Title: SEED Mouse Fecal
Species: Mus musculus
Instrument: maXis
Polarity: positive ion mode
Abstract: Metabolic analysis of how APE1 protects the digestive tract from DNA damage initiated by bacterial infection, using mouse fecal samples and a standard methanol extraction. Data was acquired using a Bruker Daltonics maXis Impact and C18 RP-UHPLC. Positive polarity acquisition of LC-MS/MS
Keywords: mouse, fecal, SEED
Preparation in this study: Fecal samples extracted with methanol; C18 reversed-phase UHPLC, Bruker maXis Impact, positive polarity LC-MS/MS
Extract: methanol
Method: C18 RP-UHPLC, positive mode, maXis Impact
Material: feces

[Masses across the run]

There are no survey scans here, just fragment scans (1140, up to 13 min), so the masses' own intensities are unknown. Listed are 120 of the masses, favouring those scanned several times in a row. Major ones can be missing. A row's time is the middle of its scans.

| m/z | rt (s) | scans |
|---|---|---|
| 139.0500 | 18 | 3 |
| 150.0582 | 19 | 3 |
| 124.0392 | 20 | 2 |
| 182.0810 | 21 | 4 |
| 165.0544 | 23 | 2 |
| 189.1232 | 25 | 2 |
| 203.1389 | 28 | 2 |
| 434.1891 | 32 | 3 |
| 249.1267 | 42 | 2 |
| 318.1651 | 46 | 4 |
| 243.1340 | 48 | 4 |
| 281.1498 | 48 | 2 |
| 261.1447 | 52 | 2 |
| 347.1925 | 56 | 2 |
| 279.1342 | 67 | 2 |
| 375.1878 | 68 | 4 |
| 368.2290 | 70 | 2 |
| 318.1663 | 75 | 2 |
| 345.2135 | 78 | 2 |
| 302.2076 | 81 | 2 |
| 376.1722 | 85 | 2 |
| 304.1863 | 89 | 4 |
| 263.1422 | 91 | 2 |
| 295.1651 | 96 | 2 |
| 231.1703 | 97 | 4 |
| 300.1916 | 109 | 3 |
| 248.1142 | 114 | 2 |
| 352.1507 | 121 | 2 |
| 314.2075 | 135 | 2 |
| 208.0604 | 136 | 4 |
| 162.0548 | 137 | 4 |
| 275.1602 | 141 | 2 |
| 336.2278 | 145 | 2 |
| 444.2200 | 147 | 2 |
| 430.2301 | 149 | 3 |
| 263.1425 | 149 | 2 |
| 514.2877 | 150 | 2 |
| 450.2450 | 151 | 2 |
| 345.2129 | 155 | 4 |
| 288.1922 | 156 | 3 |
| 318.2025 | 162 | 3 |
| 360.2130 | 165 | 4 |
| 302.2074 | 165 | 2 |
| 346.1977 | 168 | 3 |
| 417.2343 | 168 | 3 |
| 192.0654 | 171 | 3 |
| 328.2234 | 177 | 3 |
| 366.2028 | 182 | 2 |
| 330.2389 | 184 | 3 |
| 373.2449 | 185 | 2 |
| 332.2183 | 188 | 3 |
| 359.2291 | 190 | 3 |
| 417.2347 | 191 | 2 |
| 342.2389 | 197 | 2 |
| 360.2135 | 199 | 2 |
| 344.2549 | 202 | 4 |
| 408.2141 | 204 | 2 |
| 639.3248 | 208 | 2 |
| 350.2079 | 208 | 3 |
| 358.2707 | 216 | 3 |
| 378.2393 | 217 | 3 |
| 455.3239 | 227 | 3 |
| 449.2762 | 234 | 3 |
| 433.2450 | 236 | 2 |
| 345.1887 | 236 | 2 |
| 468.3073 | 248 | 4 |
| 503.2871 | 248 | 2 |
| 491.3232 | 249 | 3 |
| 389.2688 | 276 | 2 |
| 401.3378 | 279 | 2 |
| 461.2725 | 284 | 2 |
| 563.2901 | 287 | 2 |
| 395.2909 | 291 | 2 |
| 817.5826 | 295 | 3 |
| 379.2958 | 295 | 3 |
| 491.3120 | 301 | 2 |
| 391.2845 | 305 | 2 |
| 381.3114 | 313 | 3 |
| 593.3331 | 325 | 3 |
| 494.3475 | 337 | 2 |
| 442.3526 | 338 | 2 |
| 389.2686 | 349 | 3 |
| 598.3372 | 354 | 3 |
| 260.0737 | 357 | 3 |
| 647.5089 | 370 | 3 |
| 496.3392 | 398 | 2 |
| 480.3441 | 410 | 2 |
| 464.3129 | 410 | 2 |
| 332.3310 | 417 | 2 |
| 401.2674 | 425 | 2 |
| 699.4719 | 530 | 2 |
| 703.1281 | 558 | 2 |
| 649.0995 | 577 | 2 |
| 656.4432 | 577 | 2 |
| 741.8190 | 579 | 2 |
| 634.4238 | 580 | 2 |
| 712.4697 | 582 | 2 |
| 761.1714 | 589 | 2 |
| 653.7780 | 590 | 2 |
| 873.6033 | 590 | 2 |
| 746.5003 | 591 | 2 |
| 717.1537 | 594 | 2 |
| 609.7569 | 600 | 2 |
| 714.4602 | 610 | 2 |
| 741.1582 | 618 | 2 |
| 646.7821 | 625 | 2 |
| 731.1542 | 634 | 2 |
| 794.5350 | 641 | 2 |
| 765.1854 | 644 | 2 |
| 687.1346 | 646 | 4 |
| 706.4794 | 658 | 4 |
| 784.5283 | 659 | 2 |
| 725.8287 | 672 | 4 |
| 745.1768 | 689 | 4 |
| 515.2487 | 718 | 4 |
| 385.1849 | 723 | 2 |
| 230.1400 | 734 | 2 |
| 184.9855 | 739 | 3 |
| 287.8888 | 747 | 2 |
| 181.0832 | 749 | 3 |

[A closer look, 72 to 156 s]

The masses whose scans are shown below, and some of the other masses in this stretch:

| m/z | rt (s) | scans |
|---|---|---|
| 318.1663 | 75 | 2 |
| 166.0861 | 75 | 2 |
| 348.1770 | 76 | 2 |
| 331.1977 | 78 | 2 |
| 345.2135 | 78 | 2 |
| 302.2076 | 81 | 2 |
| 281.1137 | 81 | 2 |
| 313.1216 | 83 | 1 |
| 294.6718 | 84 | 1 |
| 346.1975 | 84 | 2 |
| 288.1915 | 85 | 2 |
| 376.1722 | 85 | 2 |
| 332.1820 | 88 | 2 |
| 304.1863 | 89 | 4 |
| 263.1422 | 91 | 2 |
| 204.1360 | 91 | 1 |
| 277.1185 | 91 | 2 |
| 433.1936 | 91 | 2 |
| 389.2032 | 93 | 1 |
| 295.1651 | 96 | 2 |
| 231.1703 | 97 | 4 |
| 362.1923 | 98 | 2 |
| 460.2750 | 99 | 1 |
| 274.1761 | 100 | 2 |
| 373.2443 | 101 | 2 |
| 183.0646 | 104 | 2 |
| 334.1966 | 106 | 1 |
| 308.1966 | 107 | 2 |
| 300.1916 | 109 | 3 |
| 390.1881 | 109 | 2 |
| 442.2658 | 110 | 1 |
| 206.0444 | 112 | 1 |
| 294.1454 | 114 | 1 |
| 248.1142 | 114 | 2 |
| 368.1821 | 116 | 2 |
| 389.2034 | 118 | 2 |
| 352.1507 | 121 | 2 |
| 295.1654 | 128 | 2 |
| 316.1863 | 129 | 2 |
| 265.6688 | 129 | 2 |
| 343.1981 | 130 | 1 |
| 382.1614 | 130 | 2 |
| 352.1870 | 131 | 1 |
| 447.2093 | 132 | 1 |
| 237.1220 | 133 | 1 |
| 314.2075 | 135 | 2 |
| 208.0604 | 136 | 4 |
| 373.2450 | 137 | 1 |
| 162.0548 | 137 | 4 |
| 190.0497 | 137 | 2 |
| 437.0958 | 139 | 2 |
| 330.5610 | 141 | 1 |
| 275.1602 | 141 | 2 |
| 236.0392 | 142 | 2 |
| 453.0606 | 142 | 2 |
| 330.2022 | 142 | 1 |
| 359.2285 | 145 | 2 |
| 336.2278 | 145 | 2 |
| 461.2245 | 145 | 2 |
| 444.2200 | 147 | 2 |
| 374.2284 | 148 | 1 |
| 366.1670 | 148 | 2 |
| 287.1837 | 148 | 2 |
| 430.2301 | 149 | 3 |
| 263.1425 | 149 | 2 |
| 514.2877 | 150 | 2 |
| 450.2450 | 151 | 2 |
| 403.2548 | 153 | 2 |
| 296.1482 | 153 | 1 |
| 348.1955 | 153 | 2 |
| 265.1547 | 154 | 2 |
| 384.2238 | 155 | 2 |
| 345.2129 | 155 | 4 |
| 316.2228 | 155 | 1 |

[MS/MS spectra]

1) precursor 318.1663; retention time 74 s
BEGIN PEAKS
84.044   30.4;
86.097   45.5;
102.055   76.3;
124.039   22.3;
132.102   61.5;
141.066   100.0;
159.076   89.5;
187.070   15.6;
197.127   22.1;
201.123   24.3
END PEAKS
Likely formula C13H23N3O6 ([M+H]+, ion C13H24N3O6+). Likely class: Carboxylic acids and derivatives.
Peaks:
- 84.044 C4H6NO+
- 86.097 C5H12N+
- 102.055 C4H8NO2+
- 124.039 C6H6NO2+ (loss of C7H18N2O4)
- 132.102 C6H14NO2+ (loss of C7H10N2O4)
- 141.066 C6H9N2O2+ (loss of C7H15NO4)
- 159.076 C6H11N2O3+ (loss of C7H13NO3)
- 187.070 C7H11N2O4+ (loss of C6H13NO2)
- 201.123 C9H17N2O3+ (loss of C4H7NO3)
Possible structures for C13H23N3O6 [M+H]+ (probability):
- 0.12 Gly-Glu-Leu, CC(C)CC(NC(=O)C(CCC(=O)O)NC(=O)CN)C(=O)O
- 0.08 Gly-Glu-Ile, CCC(C)C(NC(=O)C(CCC(=O)O)NC(=O)CN)C(=O)O
- 0.80 none of these

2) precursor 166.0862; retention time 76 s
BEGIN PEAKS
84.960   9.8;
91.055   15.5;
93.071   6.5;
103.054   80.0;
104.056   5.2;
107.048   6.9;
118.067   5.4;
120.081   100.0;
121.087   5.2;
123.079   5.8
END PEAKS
[M+H]+ of Phenylalanine (C9H11NO2); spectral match. NC(Cc1ccccc1)C(=O)O. Class: Organic acids and derivatives > Carboxylic acids and derivatives.
Peaks:
- 91.055 C7H7+ benzyl/tropylium
- 103.054 C8H7+ (loss of CH5NO2)
- 107.048 C7H7O+ (loss of C2H5NO)
- 120.081 C8H10N+ phenylalanine immonium

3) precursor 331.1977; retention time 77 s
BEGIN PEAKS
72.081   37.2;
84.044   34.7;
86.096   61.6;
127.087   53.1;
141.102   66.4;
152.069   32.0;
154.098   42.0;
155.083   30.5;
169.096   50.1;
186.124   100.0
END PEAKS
Tentatively Asn-Val-Val, CC(C)C(NC(=O)C(NC(=O)C(N)CC(N)=O)C(C)C)C(=O)O or a related isomer (C14H26N4O5, [M+H]+).
Peaks:
- 72.081 C4H10N+
- 84.044 C4H6NO+
- 86.096 C5H12N+
- 127.087 C6H11N2O+
- 141.102 C7H13N2O+ (loss of C7H14N2O4)
- 152.069 C6H8N4O+•
- 154.098 C7H12N3O+ (loss of C7H15NO4)
- 186.124 C8H16N3O2+ (loss of C6H11NO3)

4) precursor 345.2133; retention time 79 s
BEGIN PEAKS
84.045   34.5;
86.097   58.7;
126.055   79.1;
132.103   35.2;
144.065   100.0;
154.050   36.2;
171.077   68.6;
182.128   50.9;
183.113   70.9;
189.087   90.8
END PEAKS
Tentatively Gln-Val-Val, CC(C)C(NC(=O)C(NC(=O)C(N)CCC(N)=O)C(C)C)C(=O)O or a related isomer (C15H28N4O5, [M+H]+).
Peaks:
- 84.045 C4H6NO+
- 86.097 C5H12N+
- 126.055 C6H8NO2+
- 132.103 C6H14NO2+
- 144.065 C6H10NO3+
- 154.050 C7H8NO3+ (loss of C8H21N3O2)
- 171.077 C7H11N2O3+ (loss of C8H18N2O2)
- 182.128 C9H16N3O+ (loss of C6H13NO4)
- 183.113 C9H15N2O2+ (loss of C6H14N2O3)
- 189.087 C7H13N2O4+ (loss of C8H16N2O)
Possible structures for C15H28N4O5 [M+H]+ (probability):
- 0.39 Gln-Val-Val, CC(C)C(NC(=O)C(NC(=O)C(N)CCC(N)=O)C(C)C)C(=O)O
- 0.61 none of these

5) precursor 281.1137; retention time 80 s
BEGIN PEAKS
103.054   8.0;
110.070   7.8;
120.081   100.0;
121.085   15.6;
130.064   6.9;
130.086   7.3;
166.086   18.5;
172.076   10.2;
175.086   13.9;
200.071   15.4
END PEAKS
C13H16N2O5, [M+H]+: Asp-Phe or an isomer (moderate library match). NC(CC(=O)O)C(=O)NC(Cc1ccccc1)C(=O)O. (Organic acids and derivatives > Carboxylic acids and derivatives).
Peaks:
- 103.054 C8H7+ (loss of C5H10N2O5)
- 120.081 C8H10N+ (loss of C5H7NO5)
- 130.064 C9H8N+ (loss of C4H9NO5)
- 166.086 C9H12NO2+ (loss of C4H5NO3)
- 172.076 C11H10NO+ (loss of C2H7NO4)
- 175.086 C10H11N2O+ (loss of C3H6O4)
- 200.071 C12H10NO2+

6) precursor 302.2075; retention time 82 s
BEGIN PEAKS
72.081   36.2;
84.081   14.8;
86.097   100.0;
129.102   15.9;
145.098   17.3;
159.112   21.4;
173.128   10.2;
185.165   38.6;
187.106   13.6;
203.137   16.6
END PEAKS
Tentatively Val-Ala-Ile, CCC(C)C(NC(=O)C(C)NC(=O)C(N)C(C)C)C(=O)O or a related isomer (C14H27N3O4, [M+H]+). Likely class: Polypeptides.
Peaks:
- 72.081 C4H10N+
- 84.081 C5H10N+
- 86.097 C5H12N+
- 129.102 C6H13N2O+ (loss of C8H15NO3)
- 145.098 C6H13N2O2+ (loss of C8H15NO2)
- 159.112 C7H15N2O2+ (loss of C7H13NO2)
- 173.128 C8H17N2O2+ (loss of C6H11NO2)
- 185.165 C10H21N2O+ (loss of C4H7NO3)

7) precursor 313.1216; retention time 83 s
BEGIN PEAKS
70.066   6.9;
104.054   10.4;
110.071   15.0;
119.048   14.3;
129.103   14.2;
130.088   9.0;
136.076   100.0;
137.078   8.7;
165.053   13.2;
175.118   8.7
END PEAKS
Likely formula C14H20N2O4S ([M+H]+, ion C14H21N2O4S+). Likely class: Carboxylic acids and derivatives.
Peaks:
- 119.048 C8H7O+ (loss of C6H14N2O3S)
- 129.103 C6H13N2O+ (loss of C8H8O3S)
- 136.076 C8H10NO+ (loss of C6H11NO3S)
Possible structures for C14H20N2O4S [M+H]+ (probability):
- 0.34 Tyr-Met, CSCCC(NC(=O)C(N)Cc1ccc(O)cc1)C(=O)O
- 0.25 Methionyl-tyrosine, CSCCC(N)C(=O)NC(Cc1ccc(O)cc1)C(=O)O
- 0.04 CC(C)(S)C(N)C(=O)NC(Cc1ccc(O)cc1)C(=O)O
- 0.37 none of these

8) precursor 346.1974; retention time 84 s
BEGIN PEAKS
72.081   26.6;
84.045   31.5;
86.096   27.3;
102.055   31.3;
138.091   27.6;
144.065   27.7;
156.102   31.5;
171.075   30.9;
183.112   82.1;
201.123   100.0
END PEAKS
Likely formula C15H27N3O6 ([M+H]+, ion C15H28N3O6+).
Peaks:
- 72.081 C4H10N+
- 84.045 C4H6NO+
- 86.096 C5H12N+
- 102.055 C4H8NO2+
- 138.091 C8H12NO+
- 144.065 C6H10NO3+
- 156.102 C8H14NO2+ (loss of C7H14N2O4)
- 171.075 C7H11N2O3+ (loss of C8H17NO3)
- 183.112 C9H15N2O2+ (loss of C6H13NO4)
- 201.123 C9H17N2O3+ (loss of C6H11NO3)
Possible structures for C15H27N3O6 [M+H]+ (probability):
- 0.47 Glu-Val-Val, CC(C)C(NC(=O)C(NC(=O)C(N)CCC(=O)O)C(C)C)C(=O)O
- 0.53 none of these

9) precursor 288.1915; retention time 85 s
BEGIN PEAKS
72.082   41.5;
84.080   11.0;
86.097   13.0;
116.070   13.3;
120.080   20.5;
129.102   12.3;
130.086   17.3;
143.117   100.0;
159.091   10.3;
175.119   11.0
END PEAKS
Likely formula C13H25N3O4 ([M+H]+, ion C13H26N3O4+).
Peaks:
- 84.080 C5H10N+
- 86.097 C5H12N+
- 116.070 C5H10NO2+ (loss of C8H16N2O2)
- 120.080 C8H10N+
- 129.102 C6H13N2O+ (loss of C7H13NO3)
- 130.086 C6H12NO2+ (loss of C7H14N2O2)
- 143.117 C7H15N2O+ (loss of C6H11NO3)
- 159.091 C10H11N2+
Possible structures for C13H25N3O4 [M+H]+ (probability):
- 0.35 Ala-Val-Val, CC(N)C(=O)NC(C(=O)NC(C(=O)O)C(C)C)C(C)C
- 0.04 Val-Ala-Val, CC(NC(=O)C(N)C(C)C)C(=O)NC(C(=O)O)C(C)C
- 0.61 none of these

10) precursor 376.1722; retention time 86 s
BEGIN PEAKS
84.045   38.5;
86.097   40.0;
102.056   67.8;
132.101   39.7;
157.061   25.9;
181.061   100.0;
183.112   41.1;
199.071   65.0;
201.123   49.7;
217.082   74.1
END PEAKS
Fragments with one fitting formula: 157.061 C6H9N2O3+, 86.097 C5H12N+, 84.045 C4H6NO+. Possible markers: 86.097 (leucine or isoleucine immonium), 84.045 (glutamate or glutamine fragment). Formula: undetermined. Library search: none.

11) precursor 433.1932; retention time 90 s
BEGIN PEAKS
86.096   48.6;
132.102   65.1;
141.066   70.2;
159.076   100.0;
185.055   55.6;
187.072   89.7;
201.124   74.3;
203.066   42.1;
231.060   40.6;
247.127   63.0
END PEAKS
Fragments with one fitting formula: 159.076 C6H11N2O3+, 141.066 C6H9N2O2+, 132.102 C6H14NO2+, 86.096 C5H12N+. Possible markers: 86.096 (leucine or isoleucine immonium). Formula: undetermined. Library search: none.

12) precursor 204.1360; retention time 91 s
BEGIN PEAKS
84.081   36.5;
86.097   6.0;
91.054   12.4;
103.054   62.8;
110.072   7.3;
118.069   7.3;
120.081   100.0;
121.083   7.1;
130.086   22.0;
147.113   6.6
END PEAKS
Fragments with one fitting formula: 103.054 C8H7+, 91.054 C7H7+, 84.081 C5H10N+. Possible markers: 84.081 (lysine or pipecolate immonium). Formula: undetermined. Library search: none.

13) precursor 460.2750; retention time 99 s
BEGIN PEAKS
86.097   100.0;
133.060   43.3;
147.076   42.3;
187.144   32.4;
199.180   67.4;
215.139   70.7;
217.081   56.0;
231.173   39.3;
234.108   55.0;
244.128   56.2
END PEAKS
Fragments with one fitting formula: 147.076 C5H11N2O3+, 86.097 C5H12N+. Possible markers: 86.097 (leucine or isoleucine immonium). Formula: undetermined. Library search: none.

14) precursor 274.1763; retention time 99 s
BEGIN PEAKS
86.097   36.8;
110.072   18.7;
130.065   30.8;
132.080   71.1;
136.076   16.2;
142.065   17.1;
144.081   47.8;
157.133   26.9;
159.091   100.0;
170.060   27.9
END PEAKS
Tentative composition C12H24N3O4+.
Peaks:
- 86.097 C5H12N+ (loss of C7H12N2O4)
- 130.065 C9H8N+
- 132.080 C9H10N+
- 136.076 C8H10NO+
- 142.065 C10H8N+
- 144.081 C10H10N+
- 157.133 C8H17N2O+ (loss of C4H7NO3)
- 159.091 C10H11N2+

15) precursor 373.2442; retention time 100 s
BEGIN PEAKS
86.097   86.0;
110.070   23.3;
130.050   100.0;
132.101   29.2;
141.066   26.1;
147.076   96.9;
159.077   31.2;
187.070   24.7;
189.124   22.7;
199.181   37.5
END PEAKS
Tentative composition C17H33N4O5+.
Peaks:
- 86.097 C5H12N+
- 110.070 C5H8N3+
- 130.050 C5H8NO3+
- 132.101 C6H14NO2+
- 141.066 C6H9N2O2+
- 147.076 C5H11N2O3+
- 159.077 C6H11N2O3+
- 189.124 C8H17N2O3+ (loss of C9H16N2O2)
- 199.181 C11H23N2O+ (loss of C6H10N2O4)
Possible structures for C17H32N4O5 [M+H]+ (probability):
- 0.34 Ile-Ile-Gln, CCC(C)C(N)C(=O)NC(C(=O)NC(CCC(N)=O)C(=O)O)C(C)CC
- 0.06 Ile-Leu-Gln, CCC(C)C(N)C(=O)NC(CC(C)C)C(=O)NC(CCC(N)=O)C(=O)O
- 0.05 Leu-Leu-Gln, CC(C)CC(N)C(=O)NC(CC(C)C)C(=O)NC(CCC(N)=O)C(=O)O
- 0.05 Leu-Ile-Gln, CCC(C)C(NC(=O)C(N)CC(C)C)C(=O)NC(CCC(N)=O)C(=O)O
- 0.50 none of these

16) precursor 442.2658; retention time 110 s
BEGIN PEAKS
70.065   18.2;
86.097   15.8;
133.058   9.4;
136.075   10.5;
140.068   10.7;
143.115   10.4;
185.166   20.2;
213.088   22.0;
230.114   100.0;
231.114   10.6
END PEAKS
Tentative composition C20H36N5O6+.
Peaks:
- 70.065 C4H8N+
- 86.097 C5H12N+
- 136.075 C8H10NO+
- 230.114 C9H16N3O4+
- 231.114 C13H15N2O2+

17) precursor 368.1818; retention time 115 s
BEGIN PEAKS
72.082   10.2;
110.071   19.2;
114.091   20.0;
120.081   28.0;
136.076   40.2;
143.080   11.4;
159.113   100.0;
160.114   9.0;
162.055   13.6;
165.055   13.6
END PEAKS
Likely formula C17H25N3O6 ([M+H]+, ion C17H26N3O6+).
Peaks:
- 110.071 C5H8N3+
- 114.091 C6H12NO+
- 120.081 C8H10N+
- 136.076 C8H10NO+
- 159.113 C7H15N2O2+
- 162.055 C9H8NO2+
- 165.055 C9H9O3+
Possible structures for C17H25N3O6 [M+H]+ (probability):
- 0.16 Ser-Val-Tyr, CC(C)C(NC(=O)C(N)CO)C(=O)NC(Cc1ccc(O)cc1)C(=O)O
- 0.06 Val-Ser-Tyr, CC(C)C(N)C(=O)NC(CO)C(=O)NC(Cc1ccc(O)cc1)C(=O)O
- 0.78 none of these

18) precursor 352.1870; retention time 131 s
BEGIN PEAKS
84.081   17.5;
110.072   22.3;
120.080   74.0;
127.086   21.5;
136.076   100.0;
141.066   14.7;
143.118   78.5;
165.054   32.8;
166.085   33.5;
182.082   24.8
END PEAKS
Tentative composition C17H26N3O5+.
Peaks:
- 84.081 C5H10N+
- 110.072 C5H8N3+
- 120.080 C8H10N+
- 127.086 C6H11N2O+
- 136.076 C8H10NO+
- 141.066 C6H9N2O2+
- 143.118 C7H15N2O+
- 165.054 C9H9O3+ (loss of C8H17N3O2)
- 166.085 C9H12NO2+ (loss of C8H14N2O3)
Possible structures for C17H25N3O5 [M+H]+ (probability):
- 0.15 Gly-Leu-Tyr, CC(C)CC(NC(=O)CN)C(=O)NC(Cc1ccc(O)cc1)C(=O)O
- 0.04 Val-Ala-Tyr, CC(NC(=O)C(N)C(C)C)C(=O)NC(Cc1ccc(O)cc1)C(=O)O
- 0.81 none of these

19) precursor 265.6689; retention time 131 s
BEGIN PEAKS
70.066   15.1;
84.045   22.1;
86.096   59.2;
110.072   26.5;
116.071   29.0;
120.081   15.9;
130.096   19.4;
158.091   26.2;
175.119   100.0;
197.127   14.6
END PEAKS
Formula: undetermined. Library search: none.

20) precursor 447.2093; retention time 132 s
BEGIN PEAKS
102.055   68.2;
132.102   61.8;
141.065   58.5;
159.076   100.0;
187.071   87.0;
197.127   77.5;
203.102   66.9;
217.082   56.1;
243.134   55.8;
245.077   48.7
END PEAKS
Fragments with one fitting formula: 159.076 C6H11N2O3+, 132.102 C6H14NO2+, 102.055 C4H8NO2+. Tentative formulas, best first: C21H32N2NaO7+ 0.09. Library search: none.

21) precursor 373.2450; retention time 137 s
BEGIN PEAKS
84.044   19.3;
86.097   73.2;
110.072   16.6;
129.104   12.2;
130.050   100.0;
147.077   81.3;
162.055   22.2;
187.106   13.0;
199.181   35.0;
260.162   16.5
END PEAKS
Likely formula C17H32N4O5 ([M+H]+, ion C17H33N4O5+). Likely class: Polypeptides.
Peaks:
- 84.044 C4H6NO+
- 86.097 C5H12N+
- 130.050 C5H8NO3+
- 147.077 C5H11N2O3+
- 162.055 C9H8NO2+
- 199.181 C11H23N2O+ (loss of C6H10N2O4)
Possible structures for C17H32N4O5 [M+H]+ (probability):
- 0.12 Leu-Leu-Gln, CC(C)CC(N)C(=O)NC(CC(C)C)C(=O)NC(CCC(N)=O)C(=O)O
- 0.09 Ile-Ile-Gln, CCC(C)C(N)C(=O)NC(C(=O)NC(CCC(N)=O)C(=O)O)C(C)CC
- 0.08 Leu-Ile-Gln, CCC(C)C(NC(=O)C(N)CC(C)C)C(=O)NC(CCC(N)=O)C(=O)O
- 0.07 Ile-Leu-Gln, CCC(C)C(N)C(=O)NC(CC(C)C)C(=O)NC(CCC(N)=O)C(=O)O
- 0.64 none of these

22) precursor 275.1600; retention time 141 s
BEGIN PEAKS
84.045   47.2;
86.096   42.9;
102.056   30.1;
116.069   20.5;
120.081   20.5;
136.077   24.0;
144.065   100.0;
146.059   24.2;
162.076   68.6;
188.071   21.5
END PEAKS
Fragments with one fitting formula: 144.065 C6H10NO3+, 102.056 C4H8NO2+, 86.096 C5H12N+, 84.045 C4H6NO+. Possible markers: 86.096 (leucine or isoleucine immonium), 84.045 (glutamate or glutamine fragment). Tentative formulas, best first: C12H23N2O5+ 0.43. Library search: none.

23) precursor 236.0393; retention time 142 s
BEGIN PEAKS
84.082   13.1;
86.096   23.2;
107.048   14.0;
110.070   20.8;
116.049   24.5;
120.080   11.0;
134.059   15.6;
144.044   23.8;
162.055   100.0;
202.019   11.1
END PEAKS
Formula: undetermined. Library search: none.

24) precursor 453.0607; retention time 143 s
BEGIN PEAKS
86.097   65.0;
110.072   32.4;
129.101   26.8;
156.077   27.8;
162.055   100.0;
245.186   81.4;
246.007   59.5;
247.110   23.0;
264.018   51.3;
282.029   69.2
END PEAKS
Fragments with one fitting formula: 156.077 C6H10N3O2+, 86.097 C5H12N+. Possible markers: 86.097 (leucine or isoleucine immonium). Formula: undetermined. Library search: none.

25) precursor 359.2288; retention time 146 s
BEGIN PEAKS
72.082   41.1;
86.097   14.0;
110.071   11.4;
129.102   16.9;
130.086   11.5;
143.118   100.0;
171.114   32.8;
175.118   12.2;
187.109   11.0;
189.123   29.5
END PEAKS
Tentative composition C16H31N4O5+.
Peaks:
- 72.082 C4H10N+
- 110.071 C5H8N3+
- 129.102 C6H13N2O+
- 130.086 C6H12NO2+
- 143.118 C7H15N2O+
- 175.118 C6H15N4O2+ (loss of C10H16O3)
- 189.123 C8H17N2O3+ (loss of C8H14N2O2)
Possible structures for C16H30N4O5 [M+H]+ (probability):
- 0.05 CC(C)CC(NC(=O)CNC(=O)C(CC(C)C)NC(=O)CN)C(=O)O
- 0.04 CCC(C)C(NC(=O)CNC(=O)C(NC(=O)CN)C(C)CC)C(=O)O (in silico)
- 0.03 CCC(C)C(NC(=O)CN)C(=O)NC(C(=O)NC(C)C(=O)O)C(C)C (in silico)
- 0.88 none of these

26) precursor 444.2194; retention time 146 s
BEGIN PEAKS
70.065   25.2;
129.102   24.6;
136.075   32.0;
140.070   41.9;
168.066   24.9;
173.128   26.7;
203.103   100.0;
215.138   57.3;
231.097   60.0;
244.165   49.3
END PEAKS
Fragments with one fitting formula: 168.066 C8H10NO3+, 140.070 C7H10NO2+, 70.065 C4H8N+. Possible markers: 70.065 (proline immonium). Formula: undetermined. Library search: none.

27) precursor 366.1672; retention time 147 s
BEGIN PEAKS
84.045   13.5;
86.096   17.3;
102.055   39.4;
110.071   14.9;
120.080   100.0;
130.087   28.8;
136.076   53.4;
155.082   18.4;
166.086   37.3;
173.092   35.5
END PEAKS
Tentatively Ala-Phe-Glu, CC(N)C(=O)NC(Cc1ccccc1)C(=O)NC(CCC(=O)O)C(=O)O or a related isomer (C17H23N3O6, [M+H]+).
Peaks:
- 84.045 C4H6NO+
- 86.096 C5H12N+
- 102.055 C4H8NO2+
- 110.071 C5H8N3+
- 120.080 C8H10N+
- 130.087 C6H12NO2+
- 136.076 C8H10NO+
- 155.082 C7H11N2O2+
- 166.086 C9H12NO2+
- 173.092 C7H13N2O3+ (loss of C10H11NO3)

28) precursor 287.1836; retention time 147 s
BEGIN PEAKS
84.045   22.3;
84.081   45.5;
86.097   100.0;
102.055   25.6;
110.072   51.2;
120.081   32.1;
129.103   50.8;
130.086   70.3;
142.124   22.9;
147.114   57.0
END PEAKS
Fragments with one fitting formula: 129.103 C6H13N2O+, 120.081 C8H10N+, 86.097 C5H12N+, 84.081 C5H10N+. Possible markers: 120.081 (phenylalanine immonium), 86.097 (leucine or isoleucine immonium), 84.081 (lysine or pipecolate immonium). Formula: undetermined. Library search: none.

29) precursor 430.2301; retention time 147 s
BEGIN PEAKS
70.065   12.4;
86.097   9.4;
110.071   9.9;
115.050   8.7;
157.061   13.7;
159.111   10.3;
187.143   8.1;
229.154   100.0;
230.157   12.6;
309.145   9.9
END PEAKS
Likely formula C18H31N5O7 ([M+H]+, ion C18H32N5O7+).
Peaks:
- 70.065 C4H8N+
- 86.097 C5H12N+
- 110.071 C5H8N3+
- 115.050 C4H7N2O2+
- 157.061 C6H9N2O3+
- 187.143 C9H19N2O2+
- 229.154 C11H21N2O3+
- 309.145 C15H21N2O5+ (loss of C3H11N3O2)

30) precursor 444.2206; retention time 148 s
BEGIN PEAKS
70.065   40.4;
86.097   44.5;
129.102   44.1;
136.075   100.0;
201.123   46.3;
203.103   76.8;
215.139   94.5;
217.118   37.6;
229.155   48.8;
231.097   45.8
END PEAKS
Fragments with one fitting formula: 86.097 C5H12N+, 70.065 C4H8N+. Possible markers: 86.097 (leucine or isoleucine immonium), 70.065 (proline immonium). Formula: undetermined. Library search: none.

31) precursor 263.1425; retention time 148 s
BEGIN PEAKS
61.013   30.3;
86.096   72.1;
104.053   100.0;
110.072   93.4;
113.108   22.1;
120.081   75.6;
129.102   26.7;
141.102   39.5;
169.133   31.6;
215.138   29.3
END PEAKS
Tentatively Met-Leu, CSCCC(N)C(=O)NC(CC(C)C)C(=O)O or a related isomer (C11H22N2O3S, [M+H]+). Likely class: Carboxylic acids and derivatives.
Peaks:
- 86.096 C5H12N+ (loss of C6H11NO3S)
- 104.053 C4H10NS+ (loss of C7H13NO3)
- 113.108 C6H13N2+ (loss of C5H10O3S)
- 120.081 C8H10N+
- 129.102 C6H13N2O+ (loss of C5H10O2S)
- 141.102 C7H13N2O+ (loss of C4H10O2S)
- 169.133 C9H17N2O+ (loss of C2H6O2S)
- 215.138 C10H19N2O3+ (loss of CH4S)

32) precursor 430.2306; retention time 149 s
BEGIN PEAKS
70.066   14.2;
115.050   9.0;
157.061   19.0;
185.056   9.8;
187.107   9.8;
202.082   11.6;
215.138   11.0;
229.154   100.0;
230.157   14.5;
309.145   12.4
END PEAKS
Likely formula C18H31N5O7 ([M+H]+, ion C18H32N5O7+).
Peaks:
- 70.066 C4H8N+
- 115.050 C4H7N2O2+
- 157.061 C6H9N2O3+
- 185.056 C7H9N2O4+
- 187.107 C8H15N2O3+
- 202.082 C7H12N3O4+
- 215.138 C10H19N2O3+
- 229.154 C11H21N2O3+
- 309.145 C15H21N2O5+ (loss of C3H11N3O2)

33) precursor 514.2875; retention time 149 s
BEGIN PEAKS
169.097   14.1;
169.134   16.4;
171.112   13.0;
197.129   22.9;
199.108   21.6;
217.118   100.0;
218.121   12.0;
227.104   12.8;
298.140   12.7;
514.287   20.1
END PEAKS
Fragments with one fitting formula: 169.134 C9H17N2O+, 169.097 C8H13N2O2+. Formula: undetermined. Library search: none.

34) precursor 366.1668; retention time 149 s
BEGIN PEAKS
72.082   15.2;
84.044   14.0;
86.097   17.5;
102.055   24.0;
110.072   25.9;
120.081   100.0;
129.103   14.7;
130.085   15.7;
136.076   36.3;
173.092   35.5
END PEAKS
Tentatively Ala-Phe-Glu, CC(N)C(=O)NC(Cc1ccccc1)C(=O)NC(CCC(=O)O)C(=O)O or a related isomer (C17H23N3O6, [M+H]+).
Peaks:
- 72.082 C4H10N+
- 84.044 C4H6NO+
- 86.097 C5H12N+
- 102.055 C4H8NO2+
- 110.072 C5H8N3+
- 120.081 C8H10N+
- 129.103 C6H13N2O+
- 136.076 C8H10NO+
- 173.092 C7H13N2O3+ (loss of C10H11NO3)

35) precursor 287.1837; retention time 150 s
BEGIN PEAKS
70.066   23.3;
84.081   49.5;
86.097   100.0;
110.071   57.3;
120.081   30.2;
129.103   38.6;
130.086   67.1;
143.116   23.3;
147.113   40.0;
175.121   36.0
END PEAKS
Fragments with one fitting formula: 129.103 C6H13N2O+, 120.081 C8H10N+, 110.071 C5H8N3+, 86.097 C5H12N+, 84.081 C5H10N+, 70.066 C4H8N+. Possible markers: 120.081 (phenylalanine immonium), 110.071 (histidine immonium), 86.097 (leucine or isoleucine immonium). Formula: undetermined. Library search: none.

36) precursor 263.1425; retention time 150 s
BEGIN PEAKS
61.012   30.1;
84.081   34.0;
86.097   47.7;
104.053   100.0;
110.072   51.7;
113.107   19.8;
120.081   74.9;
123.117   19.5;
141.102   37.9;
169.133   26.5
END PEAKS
Tentative composition C11H23N2O3S+. Likely class: Carboxylic acids and derivatives.
Peaks:
- 84.081 C5H10N+ (loss of C6H13NO3S)
- 86.097 C5H12N+ (loss of C6H11NO3S)
- 104.053 C4H10NS+ (loss of C7H13NO3)
- 113.107 C6H13N2+ (loss of C5H10O3S)
- 120.081 C8H10N+
- 123.117 C9H15+ (loss of C2H8N2O3S)
- 141.102 C7H13N2O+ (loss of C4H10O2S)
- 169.133 C9H17N2O+ (loss of C2H6O2S)
Possible structures for C11H22N2O3S [M+H]+ (probability):
- 0.40 methionylisoleucine, CCC(C)C(NC(=O)C(N)CCSC)C(=O)O
- 0.60 none of these

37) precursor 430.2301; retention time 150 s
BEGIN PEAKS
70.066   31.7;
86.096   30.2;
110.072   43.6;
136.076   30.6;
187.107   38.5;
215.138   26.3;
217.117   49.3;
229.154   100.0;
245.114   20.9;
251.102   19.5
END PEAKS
Tentative composition C18H32N5O7+.
Peaks:
- 70.066 C4H8N+
- 86.096 C5H12N+
- 110.072 C5H8N3+
- 136.076 C8H10NO+
- 187.107 C8H15N2O3+
- 215.138 C10H19N2O3+
- 217.117 C9H17N2O4+
- 229.154 C11H21N2O3+
- 245.114 C10H17N2O5+ (loss of C8H15N3O2)
- 251.102 C12H15N2O4+ (loss of C6H17N3O3)

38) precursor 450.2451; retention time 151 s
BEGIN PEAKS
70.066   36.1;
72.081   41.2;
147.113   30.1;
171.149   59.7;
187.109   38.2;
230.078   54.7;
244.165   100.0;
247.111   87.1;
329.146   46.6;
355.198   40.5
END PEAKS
Fragments with one fitting formula: 72.081 C4H10N+. Formula: undetermined. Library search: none.

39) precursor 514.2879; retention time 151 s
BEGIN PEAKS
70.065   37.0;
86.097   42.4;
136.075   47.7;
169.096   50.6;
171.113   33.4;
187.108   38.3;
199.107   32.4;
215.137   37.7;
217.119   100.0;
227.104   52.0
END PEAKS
Fragments with one fitting formula: 86.097 C5H12N+, 70.065 C4H8N+. Possible markers: 86.097 (leucine or isoleucine immonium), 70.065 (proline immonium). Formula: undetermined. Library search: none.

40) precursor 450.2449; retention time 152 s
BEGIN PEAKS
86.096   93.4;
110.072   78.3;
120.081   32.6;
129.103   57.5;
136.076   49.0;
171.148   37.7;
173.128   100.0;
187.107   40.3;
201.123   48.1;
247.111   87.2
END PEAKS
Fragments with one fitting formula: 136.076 C8H10NO+, 120.081 C8H10N+, 86.096 C5H12N+. Possible markers: 136.076 (tyrosine immonium), 120.081 (phenylalanine immonium), 86.096 (leucine or isoleucine immonium). Formula: undetermined. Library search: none.

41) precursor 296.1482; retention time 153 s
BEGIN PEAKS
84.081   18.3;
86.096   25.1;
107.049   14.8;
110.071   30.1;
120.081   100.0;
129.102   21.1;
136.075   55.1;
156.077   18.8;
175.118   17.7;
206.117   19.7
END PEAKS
Tentative composition C15H22NO5+.
Peaks:
- 84.081 C5H10N+
- 86.096 C5H12N+
- 107.049 C7H7O+ (loss of C8H15NO4)
- 120.081 C8H10N+ (loss of C7H12O5)
- 136.075 C8H10NO+ (loss of C7H12O4)
- 206.117 C12H16NO2+ (loss of C3H6O3)

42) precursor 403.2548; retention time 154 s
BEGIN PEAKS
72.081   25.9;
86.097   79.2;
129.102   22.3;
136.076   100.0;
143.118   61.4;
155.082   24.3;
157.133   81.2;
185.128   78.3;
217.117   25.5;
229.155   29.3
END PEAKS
Tentative composition C18H35N4O6+.
Peaks:
- 72.081 C4H10N+
- 86.097 C5H12N+
- 129.102 C6H13N2O+
- 136.076 C8H10NO+
- 143.118 C7H15N2O+
- 155.082 C7H11N2O2+
- 157.133 C8H17N2O+
- 185.128 C9H17N2O2+
- 217.117 C9H17N2O4+ (loss of C9H18N2O2)
- 229.155 C11H21N2O3+ (loss of C7H14N2O3)

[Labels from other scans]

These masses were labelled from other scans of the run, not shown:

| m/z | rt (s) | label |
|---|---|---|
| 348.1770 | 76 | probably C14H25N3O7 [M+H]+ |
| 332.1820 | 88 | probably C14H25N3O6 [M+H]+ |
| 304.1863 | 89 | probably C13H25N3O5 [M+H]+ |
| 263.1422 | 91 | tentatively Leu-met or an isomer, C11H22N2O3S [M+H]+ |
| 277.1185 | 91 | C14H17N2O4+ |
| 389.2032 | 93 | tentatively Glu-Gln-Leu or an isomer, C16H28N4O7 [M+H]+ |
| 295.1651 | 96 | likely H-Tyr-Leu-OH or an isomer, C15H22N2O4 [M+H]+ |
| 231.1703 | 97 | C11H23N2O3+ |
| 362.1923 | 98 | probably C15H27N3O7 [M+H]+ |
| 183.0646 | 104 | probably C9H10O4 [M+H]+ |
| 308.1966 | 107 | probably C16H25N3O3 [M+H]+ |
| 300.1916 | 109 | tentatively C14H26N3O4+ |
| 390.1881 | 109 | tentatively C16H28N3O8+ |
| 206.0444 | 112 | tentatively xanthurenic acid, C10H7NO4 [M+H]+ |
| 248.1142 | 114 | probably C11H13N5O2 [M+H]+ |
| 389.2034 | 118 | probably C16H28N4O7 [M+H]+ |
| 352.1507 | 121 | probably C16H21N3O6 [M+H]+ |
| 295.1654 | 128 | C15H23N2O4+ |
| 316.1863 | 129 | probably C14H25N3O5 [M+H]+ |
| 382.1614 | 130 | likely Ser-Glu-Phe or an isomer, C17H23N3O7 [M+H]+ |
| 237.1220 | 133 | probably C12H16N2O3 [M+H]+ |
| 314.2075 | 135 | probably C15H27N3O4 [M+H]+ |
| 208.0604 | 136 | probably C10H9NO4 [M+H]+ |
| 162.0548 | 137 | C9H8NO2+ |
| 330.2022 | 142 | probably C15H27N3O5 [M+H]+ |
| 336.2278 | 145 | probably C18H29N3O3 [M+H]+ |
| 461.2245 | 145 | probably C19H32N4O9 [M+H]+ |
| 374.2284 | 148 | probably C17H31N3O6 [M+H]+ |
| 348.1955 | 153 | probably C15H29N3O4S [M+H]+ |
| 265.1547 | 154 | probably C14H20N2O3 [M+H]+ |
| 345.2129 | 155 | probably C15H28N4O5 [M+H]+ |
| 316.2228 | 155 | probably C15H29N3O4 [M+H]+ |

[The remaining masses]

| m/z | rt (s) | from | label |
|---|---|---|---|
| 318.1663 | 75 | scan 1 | probably C13H23N3O6 [M+H]+ |
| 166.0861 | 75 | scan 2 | putatively Phenylalanine, C9H11NO2 [M+H]+ |
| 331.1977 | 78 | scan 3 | tentatively Asn-Val-Val or an isomer, C14H26N4O5 [M+H]+ |
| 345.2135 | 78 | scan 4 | tentatively Gln-Val-Val or an isomer, C15H28N4O5 [M+H]+ |
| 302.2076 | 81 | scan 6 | tentatively Val-Ala-Ile or an isomer, C14H27N3O4 [M+H]+ |
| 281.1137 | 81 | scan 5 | tentatively Asp-Phe or an isomer, C13H16N2O5 [M+H]+ |
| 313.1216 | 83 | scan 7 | probably C14H20N2O4S [M+H]+ |
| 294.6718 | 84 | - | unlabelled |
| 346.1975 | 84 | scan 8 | probably C15H27N3O6 [M+H]+ |
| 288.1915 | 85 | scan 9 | probably C13H25N3O4 [M+H]+ |
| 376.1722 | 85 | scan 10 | unlabelled |
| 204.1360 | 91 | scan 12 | unlabelled |
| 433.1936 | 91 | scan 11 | unlabelled |
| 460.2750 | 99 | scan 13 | unlabelled |
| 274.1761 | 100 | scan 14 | tentatively C12H24N3O4+ |
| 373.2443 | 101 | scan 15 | tentatively C17H33N4O5+ |
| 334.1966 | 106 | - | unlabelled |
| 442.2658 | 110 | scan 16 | tentatively C20H36N5O6+ |
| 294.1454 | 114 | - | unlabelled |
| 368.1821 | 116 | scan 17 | probably C17H25N3O6 [M+H]+ |
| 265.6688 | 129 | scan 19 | unlabelled |
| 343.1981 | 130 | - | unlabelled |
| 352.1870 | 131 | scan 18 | tentatively C17H26N3O5+ |
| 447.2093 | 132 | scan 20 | unlabelled |
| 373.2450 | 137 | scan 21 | probably C17H32N4O5 [M+H]+ |
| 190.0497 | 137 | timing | probably [M+H-H2O]+ of the molecule that gives 208.0604 (C10H9NO4) |
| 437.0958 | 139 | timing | probably [2M+Na]+ of the molecule that gives 208.0604 (C10H9NO4) |
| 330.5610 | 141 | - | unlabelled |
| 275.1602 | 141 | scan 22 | unlabelled |
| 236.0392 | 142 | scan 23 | unlabelled |
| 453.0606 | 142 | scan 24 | unlabelled |
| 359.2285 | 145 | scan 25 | tentatively C16H31N4O5+ |
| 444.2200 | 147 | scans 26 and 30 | unlabelled |
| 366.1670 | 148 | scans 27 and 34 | tentatively Ala-Phe-Glu or an isomer, C17H23N3O6 [M+H]+ |
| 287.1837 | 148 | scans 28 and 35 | unlabelled |
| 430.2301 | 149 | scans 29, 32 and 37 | probably C18H31N5O7 [M+H]+ |
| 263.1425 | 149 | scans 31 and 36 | tentatively Met-Leu or an isomer, C11H22N2O3S [M+H]+ |
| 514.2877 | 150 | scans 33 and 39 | unlabelled |
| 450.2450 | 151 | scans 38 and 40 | unlabelled |
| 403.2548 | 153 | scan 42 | tentatively C18H35N4O6+ |
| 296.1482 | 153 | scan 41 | tentatively C15H22NO5+ |
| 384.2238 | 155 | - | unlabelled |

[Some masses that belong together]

- At 136 s, 3 masses probably come from one molecule, C10H9NO4: 208.0604 [M+H]+, 190.0497 [M+H-H2O]+ and 437.0958 [2M+Na]+.